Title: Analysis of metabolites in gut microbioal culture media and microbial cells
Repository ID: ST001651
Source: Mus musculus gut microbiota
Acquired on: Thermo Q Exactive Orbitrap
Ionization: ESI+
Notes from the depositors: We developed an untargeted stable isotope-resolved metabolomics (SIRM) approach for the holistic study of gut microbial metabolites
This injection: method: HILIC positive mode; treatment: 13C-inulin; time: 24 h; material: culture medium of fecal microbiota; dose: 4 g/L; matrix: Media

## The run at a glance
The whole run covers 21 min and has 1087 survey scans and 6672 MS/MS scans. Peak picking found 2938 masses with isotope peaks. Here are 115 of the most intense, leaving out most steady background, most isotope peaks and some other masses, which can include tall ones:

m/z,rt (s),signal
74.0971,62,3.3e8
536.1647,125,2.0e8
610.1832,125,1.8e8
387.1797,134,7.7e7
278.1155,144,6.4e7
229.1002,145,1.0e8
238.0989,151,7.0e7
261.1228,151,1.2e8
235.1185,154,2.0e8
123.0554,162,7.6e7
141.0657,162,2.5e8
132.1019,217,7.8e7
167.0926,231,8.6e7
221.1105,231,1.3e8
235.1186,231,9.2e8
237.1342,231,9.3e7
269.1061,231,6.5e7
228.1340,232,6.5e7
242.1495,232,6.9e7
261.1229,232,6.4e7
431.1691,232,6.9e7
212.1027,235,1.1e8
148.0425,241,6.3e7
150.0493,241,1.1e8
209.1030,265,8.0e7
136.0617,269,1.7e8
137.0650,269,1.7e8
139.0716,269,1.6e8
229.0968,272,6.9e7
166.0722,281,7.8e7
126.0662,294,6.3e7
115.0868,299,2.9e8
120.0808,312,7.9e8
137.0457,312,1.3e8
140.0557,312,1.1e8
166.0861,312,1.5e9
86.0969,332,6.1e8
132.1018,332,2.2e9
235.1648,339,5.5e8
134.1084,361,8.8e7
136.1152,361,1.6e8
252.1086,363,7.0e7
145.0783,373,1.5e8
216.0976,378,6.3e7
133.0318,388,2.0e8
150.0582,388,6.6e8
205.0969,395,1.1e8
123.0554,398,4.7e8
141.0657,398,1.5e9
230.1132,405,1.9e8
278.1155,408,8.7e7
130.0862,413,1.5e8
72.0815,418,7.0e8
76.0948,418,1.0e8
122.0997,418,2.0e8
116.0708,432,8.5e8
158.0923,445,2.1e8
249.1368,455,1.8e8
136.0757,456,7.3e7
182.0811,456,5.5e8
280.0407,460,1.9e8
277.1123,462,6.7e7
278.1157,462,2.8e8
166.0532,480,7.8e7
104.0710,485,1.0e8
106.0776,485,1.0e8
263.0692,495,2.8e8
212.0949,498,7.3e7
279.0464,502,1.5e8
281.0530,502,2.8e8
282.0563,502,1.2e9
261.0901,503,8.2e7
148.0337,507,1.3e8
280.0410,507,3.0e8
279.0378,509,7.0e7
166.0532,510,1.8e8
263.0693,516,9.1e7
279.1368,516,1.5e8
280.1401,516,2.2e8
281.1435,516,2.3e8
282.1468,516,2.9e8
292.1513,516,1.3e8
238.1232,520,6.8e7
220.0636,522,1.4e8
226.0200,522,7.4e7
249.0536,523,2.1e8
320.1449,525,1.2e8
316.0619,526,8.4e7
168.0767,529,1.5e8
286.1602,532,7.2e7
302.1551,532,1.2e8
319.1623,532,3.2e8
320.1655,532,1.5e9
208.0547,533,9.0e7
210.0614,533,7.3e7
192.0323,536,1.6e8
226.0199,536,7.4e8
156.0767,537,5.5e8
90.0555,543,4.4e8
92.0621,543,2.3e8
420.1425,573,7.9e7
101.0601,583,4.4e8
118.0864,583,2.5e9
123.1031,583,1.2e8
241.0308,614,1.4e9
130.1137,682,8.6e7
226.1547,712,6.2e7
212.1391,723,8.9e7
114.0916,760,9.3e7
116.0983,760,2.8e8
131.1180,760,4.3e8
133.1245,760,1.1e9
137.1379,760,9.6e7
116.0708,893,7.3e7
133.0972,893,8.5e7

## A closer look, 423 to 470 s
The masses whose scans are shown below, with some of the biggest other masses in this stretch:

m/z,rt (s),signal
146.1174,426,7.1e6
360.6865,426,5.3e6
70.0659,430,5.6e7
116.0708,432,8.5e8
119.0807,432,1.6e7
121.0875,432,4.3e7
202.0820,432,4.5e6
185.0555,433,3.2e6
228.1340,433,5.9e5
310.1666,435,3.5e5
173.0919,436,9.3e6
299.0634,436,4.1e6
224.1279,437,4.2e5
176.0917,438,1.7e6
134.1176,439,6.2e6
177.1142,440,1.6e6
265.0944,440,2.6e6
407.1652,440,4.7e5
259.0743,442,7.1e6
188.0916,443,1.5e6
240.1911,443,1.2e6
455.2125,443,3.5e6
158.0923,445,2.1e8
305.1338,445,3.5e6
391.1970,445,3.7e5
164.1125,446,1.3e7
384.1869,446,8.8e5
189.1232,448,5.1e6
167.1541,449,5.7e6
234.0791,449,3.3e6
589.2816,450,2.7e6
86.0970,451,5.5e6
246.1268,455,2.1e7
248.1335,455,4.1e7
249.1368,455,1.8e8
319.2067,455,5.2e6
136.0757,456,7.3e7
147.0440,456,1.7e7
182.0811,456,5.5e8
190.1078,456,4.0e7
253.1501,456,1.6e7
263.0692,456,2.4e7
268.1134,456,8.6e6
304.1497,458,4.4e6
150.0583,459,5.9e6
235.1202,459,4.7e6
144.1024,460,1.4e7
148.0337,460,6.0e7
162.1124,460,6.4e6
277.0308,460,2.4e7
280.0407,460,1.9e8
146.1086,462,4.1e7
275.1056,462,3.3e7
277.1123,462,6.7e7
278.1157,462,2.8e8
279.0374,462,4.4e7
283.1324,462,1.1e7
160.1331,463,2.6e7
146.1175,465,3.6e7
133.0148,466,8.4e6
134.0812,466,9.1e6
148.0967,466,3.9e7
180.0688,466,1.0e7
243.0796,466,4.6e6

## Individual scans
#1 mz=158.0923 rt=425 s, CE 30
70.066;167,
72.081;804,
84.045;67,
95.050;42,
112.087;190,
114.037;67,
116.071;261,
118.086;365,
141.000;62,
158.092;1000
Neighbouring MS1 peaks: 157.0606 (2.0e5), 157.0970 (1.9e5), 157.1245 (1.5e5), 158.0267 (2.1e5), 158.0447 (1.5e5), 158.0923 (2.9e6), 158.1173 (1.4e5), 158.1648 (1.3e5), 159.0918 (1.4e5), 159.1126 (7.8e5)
Ion formula C6H12N3O2+; adduct and structure open. Estimated probability 1.00.
Fragment ions: 158.092 = C6H12N3O2+ (precursor); 118.086 = C5H12NO2+ (loss of CN2); 116.071 = C5H10NO2+ (loss of CH2N2); 112.087 = C5H10N3+ (loss of CH2O2); 84.045 = C4H6NO+ (loss of C2H6N2O); 72.081 = C4H10N+ (loss of C2H2N2O2); 70.066 = C4H8N+ (loss of C2H4N2O2)

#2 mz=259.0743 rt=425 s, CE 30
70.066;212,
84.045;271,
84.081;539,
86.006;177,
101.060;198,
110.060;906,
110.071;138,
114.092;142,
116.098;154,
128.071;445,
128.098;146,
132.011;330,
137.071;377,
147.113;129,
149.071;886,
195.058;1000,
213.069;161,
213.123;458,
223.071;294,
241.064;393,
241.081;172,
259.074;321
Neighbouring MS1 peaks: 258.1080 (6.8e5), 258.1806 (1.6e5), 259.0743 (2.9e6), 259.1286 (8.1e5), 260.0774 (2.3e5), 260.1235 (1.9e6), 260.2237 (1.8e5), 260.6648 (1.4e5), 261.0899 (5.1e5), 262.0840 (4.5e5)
Best ion formula, uncertain: C10H15N2O4S+. Estimated probability 0.82.
Fragment ions: 259.074 = C10H15N2O4S+ (precursor); 241.064 = C10H13N2O3S+ (loss of H2O); 223.071 = C10H11N2O4+; 213.069 = C9H13N2O2S+ (loss of CH2O2); 195.058 = C9H11N2OS+ (loss of CH2O2 + H2O); 149.071 = C8H9N2O+ (loss of C2H6O3S); 137.071 = C7H9N2O+ (loss of C3H6O3S); 132.011 = C4H6NO2S+ (loss of C6H9NO2); 128.071 = C6H10NO2+ (loss of C4H5NO2S); 114.092 = C6H12NO+ (loss of C4H3NO3S); 110.060 = C6H8NO+ (loss of C4H7NO3S); 101.060 = C5H9O2+ (loss of C5H6N2O2S); 86.006 = C3H4NS+ (loss of C7H11NO4); 84.081 = C5H10N+ (loss of C5H5NO4S); 84.045 = C4H6NO+ (loss of C6H9NO3S); 70.066 = C4H8N+ (loss of C6H7NO4S)

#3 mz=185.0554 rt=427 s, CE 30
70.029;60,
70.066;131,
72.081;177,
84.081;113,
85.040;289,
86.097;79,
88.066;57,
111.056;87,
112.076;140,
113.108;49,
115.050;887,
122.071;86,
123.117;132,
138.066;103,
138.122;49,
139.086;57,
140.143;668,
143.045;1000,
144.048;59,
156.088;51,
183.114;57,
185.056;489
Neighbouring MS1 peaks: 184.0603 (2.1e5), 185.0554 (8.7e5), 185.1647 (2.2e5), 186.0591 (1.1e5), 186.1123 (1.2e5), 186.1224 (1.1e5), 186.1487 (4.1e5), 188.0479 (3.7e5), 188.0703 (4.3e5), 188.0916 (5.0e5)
Ion formula C7H9N2O4+; adduct and structure open. Estimated probability 0.97.
Fragment ions: 185.056 = C7H9N2O4+ (precursor); 143.045 = C5H7N2O3+ (loss of C2H2O); 115.050 = C4H7N2O2+ (loss of C3H2O2); 111.056 = C5H7N2O+ (loss of C2H2O3); 85.040 = C3H5N2O+ (loss of C4H4O3); 70.066 = C4H8N+ (loss of C3HNO4); 70.029 = C3H4NO+ (loss of C4H5NO3)

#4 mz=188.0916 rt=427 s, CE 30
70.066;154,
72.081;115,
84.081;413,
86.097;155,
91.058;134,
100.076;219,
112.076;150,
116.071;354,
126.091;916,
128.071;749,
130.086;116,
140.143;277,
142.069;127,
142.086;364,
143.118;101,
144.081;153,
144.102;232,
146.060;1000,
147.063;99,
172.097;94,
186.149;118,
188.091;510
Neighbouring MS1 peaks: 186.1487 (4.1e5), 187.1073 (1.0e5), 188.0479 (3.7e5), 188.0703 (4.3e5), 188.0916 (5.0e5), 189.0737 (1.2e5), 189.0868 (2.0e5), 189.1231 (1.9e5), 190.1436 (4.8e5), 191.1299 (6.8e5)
C8H14NO4+; most likely C8H13NO4 as [M+H]+. No structure assigned. Estimated probability 0.95. Likely class: Carboxylic acids and derivatives. The spectrum may be mixed.
Fragment ions: 188.091 = C8H14NO4+ (precursor); 144.102 = C7H14NO2+ (loss of CO2); 142.086 = C7H12NO2+ (loss of CH2O2); 130.086 = C6H12NO2+ (loss of C2H2O2); 128.071 = C6H10NO2+ (loss of C2H4O2); 126.091 = C7H12NO+ (loss of CH2O3); 116.071 = C5H10NO2+ (loss of C3H4O2); 112.076 = C6H10NO+ (loss of C2H4O3); 100.076 = C5H10NO+ (loss of C3H4O3); 86.097 = C5H12N+ (loss of C3H2O4); 84.081 = C5H10N+ (loss of C3H4O4); 72.081 = C4H10N+ (loss of C4H4O4); 70.066 = C4H8N+ (loss of C4H6O4)

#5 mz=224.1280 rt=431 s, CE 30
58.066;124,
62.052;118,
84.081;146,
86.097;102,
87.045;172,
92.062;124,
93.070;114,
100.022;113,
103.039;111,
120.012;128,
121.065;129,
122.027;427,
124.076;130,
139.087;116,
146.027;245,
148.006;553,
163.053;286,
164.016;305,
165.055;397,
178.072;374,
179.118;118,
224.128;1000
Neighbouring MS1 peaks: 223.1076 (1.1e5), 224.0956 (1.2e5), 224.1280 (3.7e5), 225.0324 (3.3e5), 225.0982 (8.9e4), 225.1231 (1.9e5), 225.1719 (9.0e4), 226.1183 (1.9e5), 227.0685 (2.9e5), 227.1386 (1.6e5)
Best ion formula, uncertain: C12H18NO3+. Some main peaks are unassigned, so the spectrum may be mixed.

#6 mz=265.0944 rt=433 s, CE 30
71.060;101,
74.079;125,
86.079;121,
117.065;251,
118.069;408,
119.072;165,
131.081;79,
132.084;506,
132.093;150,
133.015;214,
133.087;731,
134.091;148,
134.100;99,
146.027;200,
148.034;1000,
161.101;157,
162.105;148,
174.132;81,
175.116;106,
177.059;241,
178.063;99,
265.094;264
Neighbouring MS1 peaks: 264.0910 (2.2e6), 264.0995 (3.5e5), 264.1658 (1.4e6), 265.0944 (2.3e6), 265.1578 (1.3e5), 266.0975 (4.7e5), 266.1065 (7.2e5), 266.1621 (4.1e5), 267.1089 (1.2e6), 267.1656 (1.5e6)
Fragments with one fitting formula: 117.065 C4H9N2O2+, 71.060 C3H7N2+.

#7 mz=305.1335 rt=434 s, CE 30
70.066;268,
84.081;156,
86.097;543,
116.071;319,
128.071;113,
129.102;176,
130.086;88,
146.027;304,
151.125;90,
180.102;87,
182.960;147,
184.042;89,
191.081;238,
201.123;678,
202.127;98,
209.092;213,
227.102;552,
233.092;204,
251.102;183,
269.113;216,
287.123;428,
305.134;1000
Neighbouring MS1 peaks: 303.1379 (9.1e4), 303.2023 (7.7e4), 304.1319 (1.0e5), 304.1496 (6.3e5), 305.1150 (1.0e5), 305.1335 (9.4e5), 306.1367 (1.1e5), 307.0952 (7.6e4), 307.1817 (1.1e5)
Tentatively Deoxyfructosazine, OCC(O)C(O)Cc1cnc(C(O)C(O)C(O)CO)cn1 or a related isomer (C12H20N2O7, [M+H]+). Estimated probability 0.68. Likely class: Diazines.
Ranked candidates for C12H20N2O7 [M+H]+: 0.11 Deoxyfructosazine, OCC(O)C(O)Cc1cnc(C(O)C(O)C(O)CO)cn1; 0.10 OCC(O)C(O)Cc1cncc(C(O)C(O)C(O)CO)n1; 0.79 something else
Fragment ions: 305.134 = C12H21N2O7+ (precursor); 287.123 = C12H19N2O6+ (loss of H2O); 269.113 = C12H17N2O5+ (loss of 2 H2O); 251.102 = C12H15N2O4+ (loss of 3 H2O); 233.092 = C12H13N2O3+; 227.102 = C10H15N2O4+ (loss of C2H6O3); 209.092 = C10H13N2O3+; 201.123 = C9H17N2O3+ (loss of C3H4O4); 191.081 = C10H11N2O2+; 180.102 = C10H14NO2+ (loss of C2H7NO5); 130.086 = C6H12NO2+ (loss of C6H9NO5); 129.102 = C6H13N2O+ (loss of C6H8O6); 128.071 = C6H10NO2+ (loss of C6H11NO5); 116.071 = C5H10NO2+ (loss of C7H11NO5); 86.097 = C5H12N+; 84.081 = C5H10N+; 70.066 = C4H8N+

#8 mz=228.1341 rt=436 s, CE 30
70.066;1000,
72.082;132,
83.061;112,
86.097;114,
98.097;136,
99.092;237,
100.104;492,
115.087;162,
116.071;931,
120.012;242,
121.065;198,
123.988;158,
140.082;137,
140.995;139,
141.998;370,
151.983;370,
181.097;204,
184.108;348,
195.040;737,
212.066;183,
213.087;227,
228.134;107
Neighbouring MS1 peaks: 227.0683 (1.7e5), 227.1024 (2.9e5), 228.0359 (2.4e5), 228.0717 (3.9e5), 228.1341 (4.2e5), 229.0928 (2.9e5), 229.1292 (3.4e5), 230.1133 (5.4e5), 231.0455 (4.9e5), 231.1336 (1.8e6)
Best ion formula, uncertain: C10H18N3O3+. Estimated probability 0.63. The spectrum may be mixed.
Fragment ions: 228.134 = C10H18N3O3+ (precursor); 184.108 = C8H14N3O2+ (loss of C2H4O); 181.097 = C9H13N2O2+ (loss of CH5NO); 140.082 = C6H10N3O+ (loss of C4H8O2); 121.065 = C8H9O+ (loss of C2H9N3O2); 116.071 = C5H10NO2+ (loss of C5H8N2O); 115.087 = C5H11N2O+ (loss of C5H7NO2); 99.092 = C5H11N2+ (loss of C5H7NO3); 98.097 = C6H12N+ (loss of C4H6N2O3); 86.097 = C5H12N+ (loss of C5H6N2O3); 83.061 = C4H7N2+ (loss of C6H11NO3); 72.082 = C4H10N+ (loss of C6H8N2O3); 70.066 = C4H8N+ (loss of C6H10N2O3)

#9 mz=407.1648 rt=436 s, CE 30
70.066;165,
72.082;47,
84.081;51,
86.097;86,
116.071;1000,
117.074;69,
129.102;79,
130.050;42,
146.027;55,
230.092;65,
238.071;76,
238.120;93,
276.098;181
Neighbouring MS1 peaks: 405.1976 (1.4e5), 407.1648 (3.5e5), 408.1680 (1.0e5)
Fragments with one fitting formula: 116.071 C5H10NO2+, 86.097 C5H12N+, 84.081 C5H10N+, 70.066 C4H8N+. Commonly read as 70.066 (proline immonium), though other structures fit.

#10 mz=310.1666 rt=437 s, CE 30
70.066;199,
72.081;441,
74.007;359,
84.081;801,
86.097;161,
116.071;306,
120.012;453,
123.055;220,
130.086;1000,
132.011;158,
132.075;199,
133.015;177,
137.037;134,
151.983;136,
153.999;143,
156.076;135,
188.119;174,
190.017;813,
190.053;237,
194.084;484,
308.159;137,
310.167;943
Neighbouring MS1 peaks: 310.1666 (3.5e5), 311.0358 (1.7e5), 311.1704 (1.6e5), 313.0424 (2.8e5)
Fragments with one fitting formula: 116.071 C5H10NO2+, 86.097 C5H12N+, 84.081 C5H10N+, 72.081 C4H10N+, 70.066 C4H8N+. Commonly read as 86.097 (leucine or isoleucine immonium), 84.081 (lysine or pipecolate immonium), 70.066 (proline immonium), though other structures fit.

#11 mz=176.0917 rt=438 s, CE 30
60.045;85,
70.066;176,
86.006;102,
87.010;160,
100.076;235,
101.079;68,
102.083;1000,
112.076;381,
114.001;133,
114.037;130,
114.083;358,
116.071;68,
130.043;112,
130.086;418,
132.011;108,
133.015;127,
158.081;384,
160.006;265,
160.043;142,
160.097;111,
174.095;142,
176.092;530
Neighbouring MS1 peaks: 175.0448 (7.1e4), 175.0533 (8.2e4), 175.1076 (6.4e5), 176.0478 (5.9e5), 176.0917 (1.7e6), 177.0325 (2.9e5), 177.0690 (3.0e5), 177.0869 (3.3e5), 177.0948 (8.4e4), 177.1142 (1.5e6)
C7H14NO4+; most likely C7H13NO4 as [M+H]+. No structure assigned.

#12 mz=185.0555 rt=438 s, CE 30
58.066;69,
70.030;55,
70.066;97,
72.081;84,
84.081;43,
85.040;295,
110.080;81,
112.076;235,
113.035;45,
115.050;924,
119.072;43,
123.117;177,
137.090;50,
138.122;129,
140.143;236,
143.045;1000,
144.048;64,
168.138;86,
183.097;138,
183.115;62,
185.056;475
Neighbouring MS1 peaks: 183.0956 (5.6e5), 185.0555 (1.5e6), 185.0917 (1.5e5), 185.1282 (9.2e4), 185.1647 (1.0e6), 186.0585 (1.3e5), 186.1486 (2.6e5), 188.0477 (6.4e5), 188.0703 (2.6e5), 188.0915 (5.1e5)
Ion formula C7H9N2O4+; adduct and structure open. Estimated probability 0.97.
Fragment ions: 185.056 = C7H9N2O4+ (precursor); 143.045 = C5H7N2O3+ (loss of C2H2O); 115.050 = C4H7N2O2+ (loss of C3H2O2); 113.035 = C4H5N2O2+ (loss of C3H4O2); 85.040 = C3H5N2O+ (loss of C4H4O3); 70.066 = C4H8N+ (loss of C3HNO4); 70.030 = C3H4NO+ (loss of C4H5NO3)

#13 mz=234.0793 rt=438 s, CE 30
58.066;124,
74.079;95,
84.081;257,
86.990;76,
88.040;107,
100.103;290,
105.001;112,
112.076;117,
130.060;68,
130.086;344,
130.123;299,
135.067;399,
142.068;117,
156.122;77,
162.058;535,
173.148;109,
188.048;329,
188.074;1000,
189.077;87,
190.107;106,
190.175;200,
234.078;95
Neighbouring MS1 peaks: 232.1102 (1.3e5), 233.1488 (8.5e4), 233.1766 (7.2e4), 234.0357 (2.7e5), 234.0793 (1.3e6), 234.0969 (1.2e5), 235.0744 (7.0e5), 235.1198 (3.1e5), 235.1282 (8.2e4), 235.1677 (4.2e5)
C9H16NO4S+; most likely C9H15NO4S as [M+H]+. No structure assigned. Estimated probability 0.86. Likely class: Carboxylic acids and derivatives. A better scan would help confirm this.
Fragment ions: 234.078 = C9H16NO4S+ (precursor); 190.107 = C8H16NO4+ (loss of CS); 188.074 = C8H14NO2S+ (loss of CH2O2); 162.058 = C6H12NO2S+ (loss of C3H4O2); 142.068 = C7H12NS+ (loss of C2H4O4); 130.123 = C7H16NO+ (loss of C2O3S); 130.086 = C6H12NO2+ (loss of C3H4O2S); 112.076 = C6H10NO+ (loss of C3H6O3S); 105.001 = C3H5O2S+ (loss of C6H11NO2); 88.040 = C3H6NO2+ (loss of C6H10O2S); 86.990 = C3H3OS+ (loss of C6H13NO3); 84.081 = C5H10N+ (loss of C4H6O4S); 58.066 = C3H8N+ (loss of C6H8O4S)

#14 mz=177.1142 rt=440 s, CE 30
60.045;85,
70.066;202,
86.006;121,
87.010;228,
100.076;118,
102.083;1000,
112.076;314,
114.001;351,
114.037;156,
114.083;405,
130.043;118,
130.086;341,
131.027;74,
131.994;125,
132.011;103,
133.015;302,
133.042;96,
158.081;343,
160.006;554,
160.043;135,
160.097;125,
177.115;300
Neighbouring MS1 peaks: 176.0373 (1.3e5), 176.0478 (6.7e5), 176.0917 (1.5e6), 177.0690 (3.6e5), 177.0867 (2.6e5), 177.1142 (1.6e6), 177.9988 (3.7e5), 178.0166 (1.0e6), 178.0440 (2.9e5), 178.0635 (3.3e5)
Neutral losses: C2H5NO2 to 102.083. Fragments with one fitting formula: 112.076 C6H10NO+, 100.076 C5H10NO+, 70.066 C4H8N+. Commonly read as 70.066 (proline immonium), though other structures fit.

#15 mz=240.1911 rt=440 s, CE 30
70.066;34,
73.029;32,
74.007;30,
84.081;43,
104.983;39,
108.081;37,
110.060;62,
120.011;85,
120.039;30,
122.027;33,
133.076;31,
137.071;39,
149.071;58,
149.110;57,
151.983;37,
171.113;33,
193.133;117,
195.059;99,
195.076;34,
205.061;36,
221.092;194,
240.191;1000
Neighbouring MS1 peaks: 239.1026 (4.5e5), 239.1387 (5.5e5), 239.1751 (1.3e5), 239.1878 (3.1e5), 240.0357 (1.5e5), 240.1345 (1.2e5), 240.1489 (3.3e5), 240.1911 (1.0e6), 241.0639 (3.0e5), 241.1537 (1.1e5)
No confident match or formula.

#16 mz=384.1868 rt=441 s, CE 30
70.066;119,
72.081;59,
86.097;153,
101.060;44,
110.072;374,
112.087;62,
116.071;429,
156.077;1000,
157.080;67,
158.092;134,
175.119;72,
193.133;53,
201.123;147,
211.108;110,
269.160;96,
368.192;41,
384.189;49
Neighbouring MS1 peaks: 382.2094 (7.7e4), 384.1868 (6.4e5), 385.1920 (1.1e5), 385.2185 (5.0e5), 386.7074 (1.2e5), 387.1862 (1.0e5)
Best ion formula, uncertain: C16H26N5O6+. Estimated probability 0.61.
Ranked candidates for C16H25N5O6 [M+H]+: 0.10 CCC(C)C(NC(=O)C(N)CC(=O)O)C(=O)NC(Cc1cnc[nH]1)C(=O)O; 0.07 CC(C)CC(NC(=O)C(N)CC(=O)O)C(=O)NC(Cc1cnc[nH]1)C(=O)O; 0.04 CC(C)CC(N)C(=O)NC(CC(=O)O)C(=O)NC(Cc1cnc[nH]1)C(=O)O; 0.03 CC(C)C(N)C(=O)NC(CCC(=O)O)C(=O)NC(Cc1cnc[nH]1)C(=O)O; 0.76 something else
Fragment ions: 384.189 = C16H26N5O6+ (precursor); 269.160 = C12H21N4O3+ (loss of C4H5NO3); 211.108 = C10H15N2O3+ (loss of C6H11N3O3); 201.123 = C9H17N2O3+ (loss of C7H9N3O3); 193.133 = C11H17N2O+ (loss of C5H9N3O5); 175.119 = C6H15N4O2+; 158.092 = C6H12N3O2+; 156.077 = C6H10N3O2+; 116.071 = C5H10NO2+; 112.087 = C5H10N3+; 110.072 = C5H8N3+; 101.060 = C5H9O2+; 86.097 = C5H12N+; 72.081 = C4H10N+; 70.066 = C4H8N+

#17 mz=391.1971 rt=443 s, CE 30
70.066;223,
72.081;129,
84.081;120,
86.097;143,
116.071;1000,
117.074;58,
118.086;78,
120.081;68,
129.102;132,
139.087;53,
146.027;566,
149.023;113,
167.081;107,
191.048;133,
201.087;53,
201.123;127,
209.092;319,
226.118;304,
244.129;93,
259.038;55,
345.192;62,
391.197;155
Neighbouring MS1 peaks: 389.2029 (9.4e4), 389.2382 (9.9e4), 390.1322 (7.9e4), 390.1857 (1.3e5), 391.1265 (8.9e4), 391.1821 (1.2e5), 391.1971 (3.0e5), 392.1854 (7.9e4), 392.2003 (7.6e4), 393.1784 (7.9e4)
Best ion formula, uncertain: C19H27N4O5+. Estimated probability 0.60.
Ranked candidates for C19H26N4O5 [M+H]+: 0.14 Gln-Phe-Pro, NC(=O)CCC(N)C(=O)NC(Cc1ccccc1)C(=O)N1CCCC1C(=O)O; 0.08 Phe-Gln-Pro, NC(=O)CCC(NC(=O)C(N)Cc1ccccc1)C(=O)N1CCCC1C(=O)O; 0.78 something else
Fragment ions: 391.197 = C19H27N4O5+ (precursor); 345.192 = C18H25N4O3+ (loss of CH2O2); 244.129 = C10H18N3O4+ (loss of C9H9NO); 226.118 = C10H16N3O3+ (loss of C9H11NO2); 209.092 = C10H13N2O3+ (loss of C9H14N2O2); 201.123 = C9H17N2O3+ (loss of C10H10N2O2); 201.087 = C8H13N2O4+ (loss of C11H14N2O); 167.081 = C8H11N2O2+; 149.023 = C8H5O3+; 139.087 = C7H11N2O+; 129.102 = C6H13N2O+; 120.081 = C8H10N+; 118.086 = C5H12NO2+; 116.071 = C5H10NO2+; 86.097 = C5H12N+; 84.081 = C5H10N+; 72.081 = C4H10N+; 70.066 = C4H8N+

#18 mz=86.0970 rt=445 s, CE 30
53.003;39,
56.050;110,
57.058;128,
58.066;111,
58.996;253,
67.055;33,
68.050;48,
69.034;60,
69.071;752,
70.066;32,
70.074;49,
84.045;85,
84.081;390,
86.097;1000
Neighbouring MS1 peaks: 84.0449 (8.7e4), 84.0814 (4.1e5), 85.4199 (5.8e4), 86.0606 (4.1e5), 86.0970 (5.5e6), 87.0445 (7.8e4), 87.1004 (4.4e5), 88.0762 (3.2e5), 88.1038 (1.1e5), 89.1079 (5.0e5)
C5H12N+; most likely C5H11N as [M+H]+. No structure assigned. Estimated probability 0.75.
Ranked candidates for C5H11N [M+H]+: 0.19 Piperidine, C1CCNCC1; 0.06 Cyclopentylamine, NC1CCCC1; 0.75 something else
Fragment ions: 86.097 = C5H12N+ (precursor); 70.066 = C4H8N+ (loss of CH4); 69.071 = C5H9+ (loss of NH3); 58.066 = C3H8N+ (loss of C2H4); 56.050 = C3H6N+ (loss of C2H6)

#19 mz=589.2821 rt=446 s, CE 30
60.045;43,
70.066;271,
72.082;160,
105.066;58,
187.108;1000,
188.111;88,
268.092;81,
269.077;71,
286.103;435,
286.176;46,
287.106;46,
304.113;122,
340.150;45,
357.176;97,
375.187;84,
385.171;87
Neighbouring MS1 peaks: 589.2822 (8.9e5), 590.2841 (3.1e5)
C24H41N6O11+; most likely C24H40N6O11 as [M+H]+. No structure assigned. Estimated probability 0.88.
Fragment ions: 286.176 = C13H24N3O4+; 286.103 = C11H16N3O6+; 269.077 = C11H13N2O6+; 268.092 = C11H14N3O5+; 187.108 = C8H15N2O3+; 105.066 = C3H9N2O2+; 72.082 = C4H10N+; 70.066 = C4H8N+; 60.045 = C2H6NO+

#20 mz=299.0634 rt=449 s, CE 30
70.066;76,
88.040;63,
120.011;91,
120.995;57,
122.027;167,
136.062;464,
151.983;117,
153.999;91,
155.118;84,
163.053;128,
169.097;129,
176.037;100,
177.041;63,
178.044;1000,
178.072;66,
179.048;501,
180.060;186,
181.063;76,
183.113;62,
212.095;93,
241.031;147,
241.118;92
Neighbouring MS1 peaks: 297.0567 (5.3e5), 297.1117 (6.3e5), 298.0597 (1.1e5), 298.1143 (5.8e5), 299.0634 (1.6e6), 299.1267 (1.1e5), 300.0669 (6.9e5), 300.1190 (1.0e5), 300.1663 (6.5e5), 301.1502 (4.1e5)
Fragments with one fitting formula: 88.040 C3H6NO2+, 70.066 C4H8N+.

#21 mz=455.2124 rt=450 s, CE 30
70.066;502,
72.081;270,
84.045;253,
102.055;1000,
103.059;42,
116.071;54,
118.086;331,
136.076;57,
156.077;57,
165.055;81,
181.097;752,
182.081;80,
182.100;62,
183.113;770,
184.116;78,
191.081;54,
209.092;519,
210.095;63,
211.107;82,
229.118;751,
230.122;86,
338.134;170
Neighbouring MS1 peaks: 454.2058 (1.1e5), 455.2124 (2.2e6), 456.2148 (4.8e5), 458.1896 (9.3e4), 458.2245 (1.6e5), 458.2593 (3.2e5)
C20H31N4O8+; most likely C20H30N4O8 as [M+H]+. No structure assigned. Estimated probability 0.86. Likely class: Polypeptides.
Ranked candidates for C20H32N4O9 [M+H-H2O]+: 0.10 CC(C)C(NC(=O)C(CCC(=O)O)NC(=O)C1CCCN1C(=O)C(N)CCC(=O)O)C(=O)O (in silico); 0.90 something else
Fragment ions: 338.134 = C15H20N3O6+ (loss of C5H11NO2); 229.118 = C10H17N2O4+; 211.107 = C10H15N2O3+; 209.092 = C10H13N2O3+; 191.081 = C10H11N2O2+; 183.113 = C9H15N2O2+; 182.081 = C9H12NO3+; 181.097 = C9H13N2O2+; 165.055 = C9H9O3+; 156.077 = C6H10N3O2+; 136.076 = C8H10NO+; 118.086 = C5H12NO2+; 116.071 = C5H10NO2+; 102.055 = C4H8NO2+; 84.045 = C4H6NO+; 72.081 = C4H10N+; 70.066 = C4H8N+

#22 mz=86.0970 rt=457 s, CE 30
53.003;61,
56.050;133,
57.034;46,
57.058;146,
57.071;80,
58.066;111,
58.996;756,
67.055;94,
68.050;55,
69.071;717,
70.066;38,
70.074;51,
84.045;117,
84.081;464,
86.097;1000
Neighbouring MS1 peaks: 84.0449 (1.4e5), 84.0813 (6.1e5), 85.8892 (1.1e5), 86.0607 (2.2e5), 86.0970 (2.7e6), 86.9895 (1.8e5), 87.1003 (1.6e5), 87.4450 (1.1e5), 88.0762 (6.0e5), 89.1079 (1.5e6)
C5H12N+; most likely C5H11N as [M+H]+. No structure assigned.

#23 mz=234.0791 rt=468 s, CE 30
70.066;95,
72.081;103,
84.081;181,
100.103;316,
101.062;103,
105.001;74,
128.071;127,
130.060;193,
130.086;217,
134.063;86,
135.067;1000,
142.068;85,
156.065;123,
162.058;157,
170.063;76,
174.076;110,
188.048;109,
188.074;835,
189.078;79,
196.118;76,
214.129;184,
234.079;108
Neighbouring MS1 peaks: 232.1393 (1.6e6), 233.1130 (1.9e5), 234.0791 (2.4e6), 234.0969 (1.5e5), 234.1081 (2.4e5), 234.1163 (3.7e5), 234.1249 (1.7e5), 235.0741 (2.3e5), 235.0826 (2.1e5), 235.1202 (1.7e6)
Ion formula C9H16NO4S+; adduct and structure open. A better scan would help confirm this.

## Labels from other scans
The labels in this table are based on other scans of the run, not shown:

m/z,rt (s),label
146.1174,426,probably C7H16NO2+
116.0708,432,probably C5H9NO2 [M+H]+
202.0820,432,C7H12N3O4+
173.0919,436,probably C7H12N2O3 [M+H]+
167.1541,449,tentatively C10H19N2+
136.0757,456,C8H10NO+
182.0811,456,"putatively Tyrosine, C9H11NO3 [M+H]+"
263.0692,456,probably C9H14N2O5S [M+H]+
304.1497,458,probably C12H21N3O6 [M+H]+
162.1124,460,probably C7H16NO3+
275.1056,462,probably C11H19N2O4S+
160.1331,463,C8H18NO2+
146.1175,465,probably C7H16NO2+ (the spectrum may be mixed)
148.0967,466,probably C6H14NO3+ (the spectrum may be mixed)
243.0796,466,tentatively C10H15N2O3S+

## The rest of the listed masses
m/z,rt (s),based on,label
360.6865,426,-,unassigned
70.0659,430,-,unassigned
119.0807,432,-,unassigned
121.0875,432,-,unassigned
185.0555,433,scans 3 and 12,C7H9N2O4+
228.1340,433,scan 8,tentatively C10H18N3O3+ (the spectrum may be mixed)
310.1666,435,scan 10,unassigned
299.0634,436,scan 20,unassigned
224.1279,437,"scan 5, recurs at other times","tentatively C12H18NO3+ (the spectrum may be mixed) (perhaps background, or a peak's tail)"
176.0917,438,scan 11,probably C7H13NO4 [M+H]+
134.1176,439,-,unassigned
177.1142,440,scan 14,unassigned
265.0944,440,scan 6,unassigned
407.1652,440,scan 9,unassigned
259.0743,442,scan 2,tentatively C10H15N2O4S+
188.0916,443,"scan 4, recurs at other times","probably C8H13NO4 [M+H]+ (the spectrum may be mixed) (perhaps background, or a peak's tail)"
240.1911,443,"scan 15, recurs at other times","unassigned (perhaps background, or a peak's tail)"
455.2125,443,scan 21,probably C20H30N4O8 [M+H]+
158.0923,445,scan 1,C6H12N3O2+
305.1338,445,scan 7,"tentatively Deoxyfructosazine or an isomer, C12H20N2O7 [M+H]+"
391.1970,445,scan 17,tentatively C19H27N4O5+
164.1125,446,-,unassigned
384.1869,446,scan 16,tentatively C16H26N5O6+
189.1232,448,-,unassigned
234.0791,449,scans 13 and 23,probably C9H15NO4S [M+H]+
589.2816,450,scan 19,probably C24H40N6O11 [M+H]+
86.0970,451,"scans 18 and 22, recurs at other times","probably C5H11N [M+H]+ (perhaps background, or a peak's tail)"
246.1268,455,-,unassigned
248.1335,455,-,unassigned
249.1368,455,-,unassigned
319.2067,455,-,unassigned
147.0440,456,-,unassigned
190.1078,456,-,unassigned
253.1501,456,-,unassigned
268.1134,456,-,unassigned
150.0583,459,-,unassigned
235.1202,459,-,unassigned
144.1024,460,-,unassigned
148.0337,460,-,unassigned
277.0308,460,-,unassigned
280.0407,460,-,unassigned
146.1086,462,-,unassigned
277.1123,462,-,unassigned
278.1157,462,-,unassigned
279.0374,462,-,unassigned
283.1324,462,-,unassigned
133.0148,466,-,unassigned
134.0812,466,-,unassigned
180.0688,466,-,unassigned